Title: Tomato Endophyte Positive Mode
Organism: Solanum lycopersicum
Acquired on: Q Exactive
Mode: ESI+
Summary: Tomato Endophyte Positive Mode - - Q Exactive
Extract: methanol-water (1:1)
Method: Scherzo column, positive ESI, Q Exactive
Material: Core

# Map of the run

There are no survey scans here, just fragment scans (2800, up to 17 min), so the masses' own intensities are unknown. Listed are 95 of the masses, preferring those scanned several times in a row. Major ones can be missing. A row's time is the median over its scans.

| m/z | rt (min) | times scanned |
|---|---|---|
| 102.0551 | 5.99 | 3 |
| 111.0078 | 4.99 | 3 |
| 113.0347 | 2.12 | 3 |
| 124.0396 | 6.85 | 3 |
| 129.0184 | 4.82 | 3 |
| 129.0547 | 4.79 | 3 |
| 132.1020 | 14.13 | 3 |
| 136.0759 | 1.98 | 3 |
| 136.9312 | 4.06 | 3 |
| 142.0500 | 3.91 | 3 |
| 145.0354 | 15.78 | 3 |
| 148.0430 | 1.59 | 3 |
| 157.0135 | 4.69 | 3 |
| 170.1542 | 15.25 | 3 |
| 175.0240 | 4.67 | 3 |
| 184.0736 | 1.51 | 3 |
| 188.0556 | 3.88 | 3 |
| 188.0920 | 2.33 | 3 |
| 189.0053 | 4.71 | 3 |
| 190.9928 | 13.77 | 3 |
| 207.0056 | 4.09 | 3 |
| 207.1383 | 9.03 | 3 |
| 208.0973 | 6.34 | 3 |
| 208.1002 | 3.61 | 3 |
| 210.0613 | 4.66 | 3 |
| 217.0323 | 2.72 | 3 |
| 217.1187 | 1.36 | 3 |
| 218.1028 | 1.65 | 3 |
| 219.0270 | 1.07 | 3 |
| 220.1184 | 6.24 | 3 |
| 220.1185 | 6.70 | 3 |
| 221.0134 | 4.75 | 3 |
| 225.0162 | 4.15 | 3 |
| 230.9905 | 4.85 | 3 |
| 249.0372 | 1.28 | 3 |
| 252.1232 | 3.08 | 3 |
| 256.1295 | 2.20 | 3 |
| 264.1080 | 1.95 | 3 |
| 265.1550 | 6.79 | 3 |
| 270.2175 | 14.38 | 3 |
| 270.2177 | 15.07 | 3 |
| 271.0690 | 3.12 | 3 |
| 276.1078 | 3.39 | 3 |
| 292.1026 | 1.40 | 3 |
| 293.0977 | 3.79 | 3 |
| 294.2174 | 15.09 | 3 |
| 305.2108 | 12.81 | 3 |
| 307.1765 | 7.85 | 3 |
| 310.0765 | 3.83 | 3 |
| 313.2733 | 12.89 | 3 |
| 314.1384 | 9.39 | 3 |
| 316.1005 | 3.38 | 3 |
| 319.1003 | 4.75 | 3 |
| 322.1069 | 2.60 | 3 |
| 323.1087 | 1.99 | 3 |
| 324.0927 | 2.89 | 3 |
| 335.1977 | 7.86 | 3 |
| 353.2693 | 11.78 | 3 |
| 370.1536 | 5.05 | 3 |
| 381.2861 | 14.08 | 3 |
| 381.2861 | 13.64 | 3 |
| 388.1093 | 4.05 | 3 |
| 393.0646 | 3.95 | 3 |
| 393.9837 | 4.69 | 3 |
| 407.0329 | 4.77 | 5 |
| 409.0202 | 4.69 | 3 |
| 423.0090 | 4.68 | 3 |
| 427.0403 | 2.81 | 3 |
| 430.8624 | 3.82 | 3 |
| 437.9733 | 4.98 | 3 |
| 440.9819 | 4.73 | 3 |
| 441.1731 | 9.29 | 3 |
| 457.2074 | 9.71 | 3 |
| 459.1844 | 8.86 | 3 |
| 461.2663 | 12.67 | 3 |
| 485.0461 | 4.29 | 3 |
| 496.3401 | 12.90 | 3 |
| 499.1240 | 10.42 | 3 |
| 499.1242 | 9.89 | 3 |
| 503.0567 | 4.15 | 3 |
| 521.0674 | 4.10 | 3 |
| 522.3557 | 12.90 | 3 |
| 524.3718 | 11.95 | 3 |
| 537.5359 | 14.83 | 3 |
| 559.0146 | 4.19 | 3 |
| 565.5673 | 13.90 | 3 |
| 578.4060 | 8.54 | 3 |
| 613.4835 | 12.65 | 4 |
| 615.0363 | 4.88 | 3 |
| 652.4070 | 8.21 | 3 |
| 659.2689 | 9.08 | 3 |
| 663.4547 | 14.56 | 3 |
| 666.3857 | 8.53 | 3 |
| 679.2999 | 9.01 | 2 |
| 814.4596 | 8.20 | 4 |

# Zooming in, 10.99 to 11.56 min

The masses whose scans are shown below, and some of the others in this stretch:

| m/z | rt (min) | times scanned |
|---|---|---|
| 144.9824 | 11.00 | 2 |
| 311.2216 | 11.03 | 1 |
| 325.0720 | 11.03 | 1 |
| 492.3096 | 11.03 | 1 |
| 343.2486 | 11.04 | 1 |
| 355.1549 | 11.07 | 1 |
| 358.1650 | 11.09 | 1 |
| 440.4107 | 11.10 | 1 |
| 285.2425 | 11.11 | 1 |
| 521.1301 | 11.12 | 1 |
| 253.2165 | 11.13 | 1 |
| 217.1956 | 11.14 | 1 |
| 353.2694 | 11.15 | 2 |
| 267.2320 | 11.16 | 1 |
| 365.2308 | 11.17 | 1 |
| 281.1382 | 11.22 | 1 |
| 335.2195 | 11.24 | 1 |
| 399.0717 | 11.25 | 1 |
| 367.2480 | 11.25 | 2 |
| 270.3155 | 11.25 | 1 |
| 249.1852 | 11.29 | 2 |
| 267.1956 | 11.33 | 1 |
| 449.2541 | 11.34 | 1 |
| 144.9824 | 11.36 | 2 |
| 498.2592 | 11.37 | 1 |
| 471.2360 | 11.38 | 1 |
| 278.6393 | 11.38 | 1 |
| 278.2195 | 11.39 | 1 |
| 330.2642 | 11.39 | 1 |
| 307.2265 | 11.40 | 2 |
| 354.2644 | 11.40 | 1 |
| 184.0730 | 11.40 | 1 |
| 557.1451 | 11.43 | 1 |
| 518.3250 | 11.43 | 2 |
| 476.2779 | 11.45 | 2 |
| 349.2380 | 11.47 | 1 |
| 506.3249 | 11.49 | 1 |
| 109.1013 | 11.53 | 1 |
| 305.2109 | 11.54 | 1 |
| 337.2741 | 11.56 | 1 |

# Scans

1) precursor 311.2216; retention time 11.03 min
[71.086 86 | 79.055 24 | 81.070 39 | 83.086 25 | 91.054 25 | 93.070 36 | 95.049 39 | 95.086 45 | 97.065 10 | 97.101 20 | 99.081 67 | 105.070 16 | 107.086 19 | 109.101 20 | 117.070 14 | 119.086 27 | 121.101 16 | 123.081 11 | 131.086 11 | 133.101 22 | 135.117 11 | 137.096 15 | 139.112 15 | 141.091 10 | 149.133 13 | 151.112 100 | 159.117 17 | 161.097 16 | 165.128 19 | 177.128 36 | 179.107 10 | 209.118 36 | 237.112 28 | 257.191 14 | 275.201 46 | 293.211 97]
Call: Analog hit: FA 18:2;O | [M+H]+ | delta +13.9793 | +O -H2. Ion C18H31O4+, neutral C18H30O4. The scaffold is a hypothesis.
Annotated peaks:
- 293.211: C18H29O3+
- 275.201: C18H27O2+
- 257.191: C18H25O+
- 179.107: C11H15O2+
- 177.128: C12H17O+
- 165.128: C11H17O+
- 161.097: C11H13O+
- 151.112: C10H15O+
- 149.133: C11H17+
- 141.091: C8H13O2+
- 137.096: C9H13O+
- 135.117: C10H15+
- 133.101: C10H13+
- 131.086: C10H11+
- 123.081: C8H11O+
- 121.101: C9H13+
- 119.086: C9H11+
- 109.101: C8H13+
- 107.086: C8H11+
- 105.070: C8H9+
- 99.081: C6H11O+
- 97.101: C7H13+
- 97.065: C6H9O+
- 95.086: C7H11+
- 95.049: C6H7O+
- 93.070: C7H9+
- 91.054: C7H7+
- 83.086: C6H11+
- 81.070: C6H9+
- 79.055: C6H7+
- 71.086: C5H11+

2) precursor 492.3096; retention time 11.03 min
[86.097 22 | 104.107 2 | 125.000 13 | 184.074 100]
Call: Level 3: LPC 16:2 | C24H46NO7P | [M+H]+.
Annotated peaks:
- 184.074: C5H15NO4P+
- 125.000: C2H6O4P+
- 86.097: C5H12N+

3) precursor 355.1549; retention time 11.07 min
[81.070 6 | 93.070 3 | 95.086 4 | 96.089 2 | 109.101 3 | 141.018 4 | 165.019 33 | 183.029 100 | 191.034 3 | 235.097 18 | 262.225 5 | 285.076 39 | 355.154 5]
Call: [M+H]+ of C21H22O5; a weak lead is CC(C)=CCCc1c(O)cc(O)c2c1OC(c1ccc(O)cc1)CC2=O or something close to it. Estimated probability 0.51.
Ranked candidates for C21H22O5 [M+H]+:
- CC(C)=CCCc1c(O)cc(O)c2c1OC(c1ccc(O)cc1)CC2=O 0.26
- CC(C)=CCCc1c(O)cc2c(c1O)C(=O)CC(c1ccc(O)cc1)O2 (in silico) 0.03
- not listed 0.71
Annotated peaks:
- 355.154: C21H23O5+ precursor
- 285.076: C16H13O5+
- 235.097: C13H15O4+
- 183.029: C8H7O5+
- 165.019: C8H5O4+
- 141.018: C6H5O4+
- 95.086: C7H11+
- 81.070: C6H9+

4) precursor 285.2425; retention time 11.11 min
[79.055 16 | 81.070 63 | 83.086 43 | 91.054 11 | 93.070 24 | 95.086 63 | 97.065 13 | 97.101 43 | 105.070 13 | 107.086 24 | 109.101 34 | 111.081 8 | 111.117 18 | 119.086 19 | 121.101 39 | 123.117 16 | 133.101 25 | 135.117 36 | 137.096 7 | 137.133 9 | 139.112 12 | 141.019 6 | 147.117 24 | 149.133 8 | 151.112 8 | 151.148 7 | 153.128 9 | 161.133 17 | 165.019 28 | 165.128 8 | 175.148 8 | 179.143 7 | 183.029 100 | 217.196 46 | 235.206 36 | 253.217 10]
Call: Ion formula C17H33O3+; adduct and structure open. Estimated probability 1.00.
Annotated peaks:
- 253.217: C16H29O2+
- 235.206: C16H27O+
- 217.196: C16H25+
- 153.128: C10H17O+
- 151.148: C11H19+
- 151.112: C10H15O+
- 149.133: C11H17+
- 147.117: C11H15+
- 139.112: C9H15O+
- 137.133: C10H17+
- 137.096: C9H13O+
- 135.117: C10H15+
- 133.101: C10H13+
- 123.117: C9H15+
- 121.101: C9H13+
- 119.086: C9H11+
- 111.117: C8H15+
- 111.081: C7H11O+
- 109.101: C8H13+
- 107.086: C8H11+
- 105.070: C8H9+
- 97.101: C7H13+
- 97.065: C6H9O+
- 95.086: C7H11+
- 93.070: C7H9+
- 91.054: C7H7+
- 83.086: C6H11+
- 81.070: C6H9+
- 79.055: C6H7+

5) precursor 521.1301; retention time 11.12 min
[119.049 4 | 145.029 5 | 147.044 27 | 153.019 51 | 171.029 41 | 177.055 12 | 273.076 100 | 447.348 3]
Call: [M+H]+ of C24H24O13; a weak lead is O=C(O)CC(=O)OCC1OC(Oc2cc(O)c3c(c2)OC(c2ccc(O)cc2)CC3=O)C(O)C(O)C1O or something close to it. Estimated probability 0.53. Class: Flavonoids.
Ranked candidates for C24H24O13 [M+H]+:
- O=C(O)CC(=O)OCC1OC(Oc2cc(O)c3c(c2)OC(c2ccc(O)cc2)CC3=O)C(O)C(O)C1O 0.34
- O=C(O)CC(=O)OCC1OC(Oc2ccc(C3CC(=O)c4c(O)cc(O)cc4O3)cc2)C(O)C(O)C1O (in silico) 0.04
- not listed 0.62
Annotated peaks:
- 273.076: C15H13O5+
- 177.055: C10H9O3+
- 171.029: C7H7O5+
- 153.019: C7H5O4+
- 147.044: C9H7O2+
- 145.029: C9H5O2+
- 119.049: C8H7O+

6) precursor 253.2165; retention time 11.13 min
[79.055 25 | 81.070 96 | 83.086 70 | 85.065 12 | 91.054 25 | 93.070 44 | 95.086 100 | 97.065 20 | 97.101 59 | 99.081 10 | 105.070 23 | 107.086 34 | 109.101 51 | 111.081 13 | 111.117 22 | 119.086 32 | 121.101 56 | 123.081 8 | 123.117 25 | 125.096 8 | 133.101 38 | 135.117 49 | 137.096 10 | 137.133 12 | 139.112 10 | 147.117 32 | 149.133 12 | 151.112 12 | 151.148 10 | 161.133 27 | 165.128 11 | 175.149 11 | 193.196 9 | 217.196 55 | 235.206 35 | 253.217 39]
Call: Ion formula C16H29O2+; adduct and structure open. Estimated probability 1.00. Class: Fatty Acyls.
Annotated peaks:
- 253.217: C16H29O2+ precursor
- 235.206: C16H27O+
- 217.196: C16H25+
- 193.196: C14H25+
- 175.149: C13H19+
- 165.128: C11H17O+
- 151.148: C11H19+
- 151.112: C10H15O+
- 149.133: C11H17+
- 139.112: C9H15O+
- 137.133: C10H17+
- 137.096: C9H13O+
- 135.117: C10H15+
- 133.101: C10H13+
- 125.096: C8H13O+
- 123.117: C9H15+
- 123.081: C8H11O+
- 121.101: C9H13+
- 119.086: C9H11+
- 111.117: C8H15+
- 111.081: C7H11O+
- 109.101: C8H13+
- 107.086: C8H11+
- 105.070: C8H9+
- 99.081: C6H11O+
- 97.101: C7H13+
- 97.065: C6H9O+
- 95.086: C7H11+
- 93.070: C7H9+
- 91.054: C7H7+
- 85.065: C5H9O+
- 83.086: C6H11+
- 81.070: C6H9+
- 79.055: C6H7+

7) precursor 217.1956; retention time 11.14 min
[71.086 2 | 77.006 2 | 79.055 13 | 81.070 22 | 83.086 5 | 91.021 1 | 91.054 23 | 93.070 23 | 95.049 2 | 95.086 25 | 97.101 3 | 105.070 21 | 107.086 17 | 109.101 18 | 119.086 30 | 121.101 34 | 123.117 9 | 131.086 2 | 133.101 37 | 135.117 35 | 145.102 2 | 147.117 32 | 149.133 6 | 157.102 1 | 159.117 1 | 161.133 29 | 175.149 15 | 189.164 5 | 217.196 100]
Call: Ion formula C16H25+; adduct and structure open. May be an in-source fragment. Estimated probability 1.00.
Annotated peaks:
- 217.196: C16H25+ precursor
- 189.164: C14H21+
- 175.149: C13H19+
- 161.133: C12H17+
- 149.133: C11H17+
- 147.117: C11H15+
- 145.102: C11H13+
- 135.117: C10H15+
- 133.101: C10H13+
- 131.086: C10H11+
- 123.117: C9H15+
- 121.101: C9H13+
- 119.086: C9H11+
- 109.101: C8H13+
- 107.086: C8H11+
- 105.070: C8H9+
- 97.101: C7H13+
- 95.086: C7H11+
- 93.070: C7H9+
- 91.054: C7H7+
- 83.086: C6H11+
- 81.070: C6H9+
- 79.055: C6H7+
- 71.086: C5H11+

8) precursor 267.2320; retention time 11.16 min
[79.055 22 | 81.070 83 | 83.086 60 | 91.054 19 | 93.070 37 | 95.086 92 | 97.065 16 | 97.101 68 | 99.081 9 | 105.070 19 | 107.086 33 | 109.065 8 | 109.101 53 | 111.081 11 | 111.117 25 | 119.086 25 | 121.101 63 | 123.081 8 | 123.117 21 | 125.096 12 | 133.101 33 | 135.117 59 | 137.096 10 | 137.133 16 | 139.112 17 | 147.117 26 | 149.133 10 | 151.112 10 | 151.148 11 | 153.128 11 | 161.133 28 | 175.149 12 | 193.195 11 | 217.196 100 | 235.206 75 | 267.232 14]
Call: Ion formula C17H31O2+; adduct and structure open. Estimated probability 1.00.
Annotated peaks:
- 267.232: C17H31O2+ precursor
- 235.206: C16H27O+
- 217.196: C16H25+
- 193.195: C14H25+
- 153.128: C10H17O+
- 151.148: C11H19+
- 151.112: C10H15O+
- 149.133: C11H17+
- 139.112: C9H15O+
- 137.133: C10H17+
- 137.096: C9H13O+
- 135.117: C10H15+
- 133.101: C10H13+
- 125.096: C8H13O+
- 123.117: C9H15+
- 123.081: C8H11O+
- 121.101: C9H13+
- 119.086: C9H11+
- 111.117: C8H15+
- 111.081: C7H11O+
- 109.101: C8H13+
- 109.065: C7H9O+
- 107.086: C8H11+
- 105.070: C8H9+
- 99.081: C6H11O+
- 97.101: C7H13+
- 97.065: C6H9O+
- 95.086: C7H11+
- 93.070: C7H9+
- 91.054: C7H7+
- 83.086: C6H11+
- 81.070: C6H9+
- 79.055: C6H7+

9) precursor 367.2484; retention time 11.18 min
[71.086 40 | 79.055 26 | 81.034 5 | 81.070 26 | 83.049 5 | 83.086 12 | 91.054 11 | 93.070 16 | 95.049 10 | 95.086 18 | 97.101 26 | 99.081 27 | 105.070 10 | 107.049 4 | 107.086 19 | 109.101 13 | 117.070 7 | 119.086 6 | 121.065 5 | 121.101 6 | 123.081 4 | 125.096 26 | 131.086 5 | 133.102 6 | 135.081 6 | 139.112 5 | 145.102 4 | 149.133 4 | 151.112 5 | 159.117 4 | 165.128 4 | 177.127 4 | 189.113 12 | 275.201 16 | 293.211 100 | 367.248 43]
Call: Ion formula C21H35O5+; adduct and structure open. Estimated probability 0.96.
Annotated peaks:
- 367.248: C21H35O5+ precursor
- 293.211: C18H29O3+
- 275.201: C18H27O2+
- 189.113: C9H17O4+
- 177.127: C12H17O+
- 165.128: C11H17O+
- 159.117: C12H15+
- 151.112: C10H15O+
- 145.102: C11H13+
- 139.112: C9H15O+
- 135.081: C9H11O+
- 133.102: C10H13+
- 131.086: C10H11+
- 125.096: C8H13O+
- 121.101: C9H13+
- 121.065: C8H9O+
- 119.086: C9H11+
- 117.070: C9H9+
- 109.101: C8H13+
- 107.086: C8H11+
- 105.070: C8H9+
- 99.081: C6H11O+
- 97.101: C7H13+
- 95.086: C7H11+
- 95.049: C6H7O+
- 93.070: C7H9+
- 91.054: C7H7+
- 83.086: C6H11+
- 83.049: C5H7O+
- 81.070: C6H9+
- 81.034: C5H5O+
- 79.055: C6H7+
- 71.086: C5H11+

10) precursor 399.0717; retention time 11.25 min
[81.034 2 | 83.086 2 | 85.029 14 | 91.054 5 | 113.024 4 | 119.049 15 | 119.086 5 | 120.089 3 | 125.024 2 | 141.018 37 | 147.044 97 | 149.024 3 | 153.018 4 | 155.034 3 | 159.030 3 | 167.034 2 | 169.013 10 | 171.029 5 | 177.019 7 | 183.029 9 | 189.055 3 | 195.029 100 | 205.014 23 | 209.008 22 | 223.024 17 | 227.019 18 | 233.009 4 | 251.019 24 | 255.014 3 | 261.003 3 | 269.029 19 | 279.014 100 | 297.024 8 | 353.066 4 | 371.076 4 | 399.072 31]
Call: Best ion formula, uncertain: C20H15O9+. Estimated probability 0.86.
Annotated peaks:
- 399.072: C20H15O9+ precursor
- 371.076: C19H15O8+
- 353.066: C19H13O7+
- 297.024: C12H9O9+
- 279.014: C12H7O8+
- 269.029: C11H9O8+
- 251.019: C11H7O7+
- 227.019: C9H7O7+
- 223.024: C10H7O6+
- 209.008: C9H5O6+
- 195.029: C9H7O5+
- 183.029: C8H7O5+
- 177.019: C9H5O4+
- 171.029: C7H7O5+
- 169.013: C7H5O5+
- 147.044: C9H7O2+
- 141.018: C6H5O4+
- 119.049: C8H7O+
- 113.024: C5H5O3+
- 91.054: C7H7+
- 85.029: C4H5O2+

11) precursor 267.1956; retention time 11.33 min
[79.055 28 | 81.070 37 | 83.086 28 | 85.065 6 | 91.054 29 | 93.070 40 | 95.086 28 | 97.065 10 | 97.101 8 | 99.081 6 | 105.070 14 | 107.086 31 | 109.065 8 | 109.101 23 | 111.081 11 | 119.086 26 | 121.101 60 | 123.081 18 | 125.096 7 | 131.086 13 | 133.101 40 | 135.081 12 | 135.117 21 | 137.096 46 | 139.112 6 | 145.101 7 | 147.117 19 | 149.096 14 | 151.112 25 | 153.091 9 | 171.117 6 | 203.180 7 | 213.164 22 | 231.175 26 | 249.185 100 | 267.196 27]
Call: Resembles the [M+H-2H2O]+ spectrum of FA 18:2;O3 (m/z 293.2111); the precursor differs by -C2H2. Ion formula C16H27O3+. The formula is firmer than the structure.
Annotated peaks:
- 267.196: C16H27O3+ precursor
- 249.185: C16H25O2+
- 231.175: C16H23O+
- 213.164: C16H21+
- 203.180: C15H23+
- 171.117: C13H15+
- 151.112: C10H15O+
- 149.096: C10H13O+
- 147.117: C11H15+
- 145.101: C11H13+
- 137.096: C9H13O+
- 135.117: C10H15+
- 135.081: C9H11O+
- 133.101: C10H13+
- 131.086: C10H11+
- 125.096: C8H13O+
- 123.081: C8H11O+
- 121.101: C9H13+
- 119.086: C9H11+
- 111.081: C7H11O+
- 109.101: C8H13+
- 109.065: C7H9O+
- 107.086: C8H11+
- 105.070: C8H9+
- 99.081: C6H11O+
- 97.101: C7H13+
- 97.065: C6H9O+
- 95.086: C7H11+
- 93.070: C7H9+
- 91.054: C7H7+
- 83.086: C6H11+
- 81.070: C6H9+
- 79.055: C6H7+

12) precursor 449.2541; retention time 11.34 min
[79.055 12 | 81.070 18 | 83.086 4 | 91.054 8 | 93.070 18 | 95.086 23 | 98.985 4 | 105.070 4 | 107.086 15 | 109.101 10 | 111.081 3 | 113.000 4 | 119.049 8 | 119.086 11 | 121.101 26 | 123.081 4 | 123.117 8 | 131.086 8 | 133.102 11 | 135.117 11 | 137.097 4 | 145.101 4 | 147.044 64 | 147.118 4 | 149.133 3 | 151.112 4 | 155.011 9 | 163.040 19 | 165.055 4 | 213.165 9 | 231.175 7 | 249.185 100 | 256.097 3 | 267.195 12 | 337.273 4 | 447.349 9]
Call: Ion C25H37O7+, likely [M+H]+ of C25H36O7; structure open. Estimated probability 0.91.
Annotated peaks:
- 267.195: C16H27O3+
- 249.185: C16H25O2+
- 231.175: C16H23O+
- 213.165: C16H21+
- 165.055: C9H9O3+
- 163.040: C9H7O3+
- 151.112: C10H15O+
- 147.044: C9H7O2+
- 137.097: C9H13O+
- 135.117: C10H15+
- 133.102: C10H13+
- 131.086: C10H11+
- 123.117: C9H15+
- 121.101: C9H13+
- 119.086: C9H11+
- 119.049: C8H7O+
- 109.101: C8H13+
- 107.086: C8H11+
- 105.070: C8H9+
- 95.086: C7H11+
- 93.070: C7H9+
- 91.054: C7H7+
- 83.086: C6H11+
- 81.070: C6H9+
- 79.055: C6H7+

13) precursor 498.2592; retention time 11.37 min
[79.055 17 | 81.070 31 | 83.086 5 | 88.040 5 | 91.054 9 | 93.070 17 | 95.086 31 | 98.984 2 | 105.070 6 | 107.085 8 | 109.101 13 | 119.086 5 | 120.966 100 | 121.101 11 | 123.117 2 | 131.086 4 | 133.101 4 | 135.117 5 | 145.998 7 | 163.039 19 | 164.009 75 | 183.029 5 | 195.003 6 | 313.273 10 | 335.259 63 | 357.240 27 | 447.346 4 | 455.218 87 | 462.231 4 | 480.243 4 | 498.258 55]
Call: Ion formula C23H42NNaO7P+; adduct and structure open. Estimated probability 0.99. Class: Glycerophospholipids.
Annotated peaks:
- 498.258: C23H42NNaO7P+ precursor
- 455.218: C21H37NaO7P+
- 357.240: C21H34NaO3+
- 335.259: C21H35O3+
- 195.003: C3H9NaO6P+
- 164.009: C2H8NNaO4P+
- 163.039: C9H7O3+
- 145.998: C2H6NNaO3P+
- 135.117: C10H15+
- 133.101: C10H13+
- 121.101: C9H13+
- 119.086: C9H11+
- 109.101: C8H13+
- 107.085: C8H11+
- 105.070: C8H9+
- 95.086: C7H11+
- 93.070: C7H9+
- 91.054: C7H7+
- 88.040: C3H6NO2+
- 83.086: C6H11+
- 81.070: C6H9+
- 79.055: C6H7+

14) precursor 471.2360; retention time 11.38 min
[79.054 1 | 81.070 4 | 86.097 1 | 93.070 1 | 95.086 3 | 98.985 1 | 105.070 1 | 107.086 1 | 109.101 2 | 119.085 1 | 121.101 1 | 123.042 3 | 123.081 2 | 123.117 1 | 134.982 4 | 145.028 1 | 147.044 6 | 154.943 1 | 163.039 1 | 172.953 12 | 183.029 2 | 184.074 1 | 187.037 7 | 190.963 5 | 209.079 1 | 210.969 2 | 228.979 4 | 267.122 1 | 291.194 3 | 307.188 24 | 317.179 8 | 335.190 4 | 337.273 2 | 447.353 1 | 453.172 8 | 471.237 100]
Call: Comes out with scan 12, and together they fit one molecule, C25H36O7, as [M+H]+ there and [M+Na]+ here. So this ion is probably C25H36NaO7+.
Annotated peaks:
- 471.237: C25H36NaO7+ precursor
- 307.188: C16H28NaO4+
- 291.194: C16H28NaO3+
- 209.079: C9H14NaO4+
- 187.037: C9H8NaO3+
- 183.029: C8H7O5+
- 147.044: C9H7O2+
- 145.028: C9H5O2+
- 123.081: C8H11O+
- 123.042: C5H8NaO2+
- 121.101: C9H13+
- 109.101: C8H13+
- 105.070: C8H9+
- 95.086: C7H11+
- 93.070: C7H9+
- 81.070: C6H9+
- 79.054: C6H7+

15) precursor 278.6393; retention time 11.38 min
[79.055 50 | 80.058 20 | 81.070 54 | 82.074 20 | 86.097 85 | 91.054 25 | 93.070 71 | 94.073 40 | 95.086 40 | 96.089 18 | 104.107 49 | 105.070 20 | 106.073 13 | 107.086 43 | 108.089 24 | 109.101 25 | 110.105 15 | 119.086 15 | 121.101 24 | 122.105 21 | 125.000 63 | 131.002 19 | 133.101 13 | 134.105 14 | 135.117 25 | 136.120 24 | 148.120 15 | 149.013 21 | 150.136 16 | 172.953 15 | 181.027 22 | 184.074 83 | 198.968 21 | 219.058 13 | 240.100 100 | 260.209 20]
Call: Unknown.

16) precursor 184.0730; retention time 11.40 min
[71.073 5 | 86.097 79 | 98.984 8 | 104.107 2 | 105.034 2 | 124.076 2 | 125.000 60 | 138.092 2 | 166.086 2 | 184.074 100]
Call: Ion formula C5H15NO4P+; adduct and structure open. Estimated probability 1.00.
Annotated peaks:
- 184.074: C5H15NO4P+ precursor
- 125.000: C2H6O4P+
- 98.984: H4O4P+
- 86.097: C5H12N+

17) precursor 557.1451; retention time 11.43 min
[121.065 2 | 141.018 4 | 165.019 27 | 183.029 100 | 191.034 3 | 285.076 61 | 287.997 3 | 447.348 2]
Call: Ion formula C31H25O10+; adduct and structure open. Estimated probability 0.95.
Annotated peaks:
- 285.076: C16H13O5+
- 183.029: C8H7O5+
- 165.019: C8H5O4+
- 141.018: C6H5O4+

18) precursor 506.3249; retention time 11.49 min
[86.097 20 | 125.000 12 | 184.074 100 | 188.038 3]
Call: Ion C25H49NO7P+, likely [M+H]+ of C25H48NO7P; structure open. Estimated probability 0.95. Class: Glycerophospholipids.
Annotated peaks:
- 184.074: C5H15NO4P+
- 125.000: C2H6O4P+
- 86.097: C5H12N+

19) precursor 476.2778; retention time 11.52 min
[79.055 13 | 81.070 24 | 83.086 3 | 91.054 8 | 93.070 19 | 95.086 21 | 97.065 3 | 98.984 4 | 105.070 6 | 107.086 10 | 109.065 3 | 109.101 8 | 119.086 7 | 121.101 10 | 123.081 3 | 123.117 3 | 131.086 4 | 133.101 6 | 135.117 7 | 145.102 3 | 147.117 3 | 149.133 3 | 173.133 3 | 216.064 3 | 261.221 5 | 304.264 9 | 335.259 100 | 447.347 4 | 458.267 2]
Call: lysophosphatidylethanolamine; LPE 18:3; C23H42NO7P; [M+H]+.
Annotated peaks:
- 335.259: C21H35O3+
- 304.264: C20H34NO+
- 261.221: C18H29O+
- 135.117: C10H15+
- 133.101: C10H13+
- 131.086: C10H11+
- 121.101: C9H13+
- 119.086: C9H11+
- 109.101: C8H13+
- 107.086: C8H11+
- 105.070: C8H9+
- 95.086: C7H11+
- 93.070: C7H9+
- 91.054: C7H7+
- 81.070: C6H9+
- 79.055: C6H7+

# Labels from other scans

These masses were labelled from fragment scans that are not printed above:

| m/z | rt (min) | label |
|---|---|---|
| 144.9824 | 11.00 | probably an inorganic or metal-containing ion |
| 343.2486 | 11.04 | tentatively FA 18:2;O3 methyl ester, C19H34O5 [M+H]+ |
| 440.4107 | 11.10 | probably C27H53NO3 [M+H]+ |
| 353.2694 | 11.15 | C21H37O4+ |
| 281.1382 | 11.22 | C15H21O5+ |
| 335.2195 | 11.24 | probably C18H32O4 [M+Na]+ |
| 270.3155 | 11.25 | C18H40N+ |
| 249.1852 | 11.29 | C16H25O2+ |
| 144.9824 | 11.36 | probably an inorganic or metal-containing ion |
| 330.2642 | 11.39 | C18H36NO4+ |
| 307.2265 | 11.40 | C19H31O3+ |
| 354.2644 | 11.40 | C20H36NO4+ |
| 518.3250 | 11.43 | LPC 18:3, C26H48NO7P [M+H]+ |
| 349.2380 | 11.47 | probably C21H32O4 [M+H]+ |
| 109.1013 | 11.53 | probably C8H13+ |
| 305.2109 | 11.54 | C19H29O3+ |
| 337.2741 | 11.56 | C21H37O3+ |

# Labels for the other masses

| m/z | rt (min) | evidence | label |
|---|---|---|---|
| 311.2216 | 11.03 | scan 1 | probably C18H30O4 [M+H]+ |
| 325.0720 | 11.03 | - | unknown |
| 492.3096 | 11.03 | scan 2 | LPC 16:2, C24H46NO7P [M+H]+ |
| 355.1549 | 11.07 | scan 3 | tentatively CC(C)=CCCc1c(O)cc(O)c2c1OC(c1ccc(O)cc1)CC2=O or an isomer, C21H22O5 [M+H]+ |
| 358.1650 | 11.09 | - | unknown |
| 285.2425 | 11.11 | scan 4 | C17H33O3+ |
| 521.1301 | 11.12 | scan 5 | tentatively O=C(O)CC(=O)OCC1OC(Oc2cc(O)c3c(c2)OC(c2ccc(O)cc2)CC3=O)C(O)C(O)C1O or an isomer, C24H24O13 [M+H]+ |
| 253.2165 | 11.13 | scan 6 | C16H29O2+ |
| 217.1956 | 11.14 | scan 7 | C16H25+ |
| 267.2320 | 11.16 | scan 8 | C17H31O2+ |
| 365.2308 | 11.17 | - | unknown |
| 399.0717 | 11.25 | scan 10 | tentatively C20H15O9+ |
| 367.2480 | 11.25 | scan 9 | C21H35O5+ |
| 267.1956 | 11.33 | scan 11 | C16H27O3+ |
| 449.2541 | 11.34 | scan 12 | probably C25H36O7 [M+H]+ |
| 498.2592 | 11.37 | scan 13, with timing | probably [M+Na]+ of the molecule that gives 476.2779 (LPE 18:3) |
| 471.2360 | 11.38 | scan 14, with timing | probably [M+Na]+ of the molecule that gives 449.2541 (C25H36O7) |
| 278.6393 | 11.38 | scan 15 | unknown |
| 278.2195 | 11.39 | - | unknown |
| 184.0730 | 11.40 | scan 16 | C5H15NO4P+ |
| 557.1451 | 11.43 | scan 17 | C31H25O10+ |
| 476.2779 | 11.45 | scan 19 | LPE 18:3, C23H42NO7P [M+H]+ |
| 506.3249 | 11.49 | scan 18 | probably C25H48NO7P [M+H]+ |

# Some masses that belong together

- At 11.34 min, 2 masses probably come from one molecule, C25H36O7: 449.2541 [M+H]+ and 471.2360 [M+Na]+.
- At 11.45 min, 2 masses probably come from one molecule, LPE 18:3 (C23H42NO7P): 476.2779 [M+H]+ and 498.2592 [M+Na]+.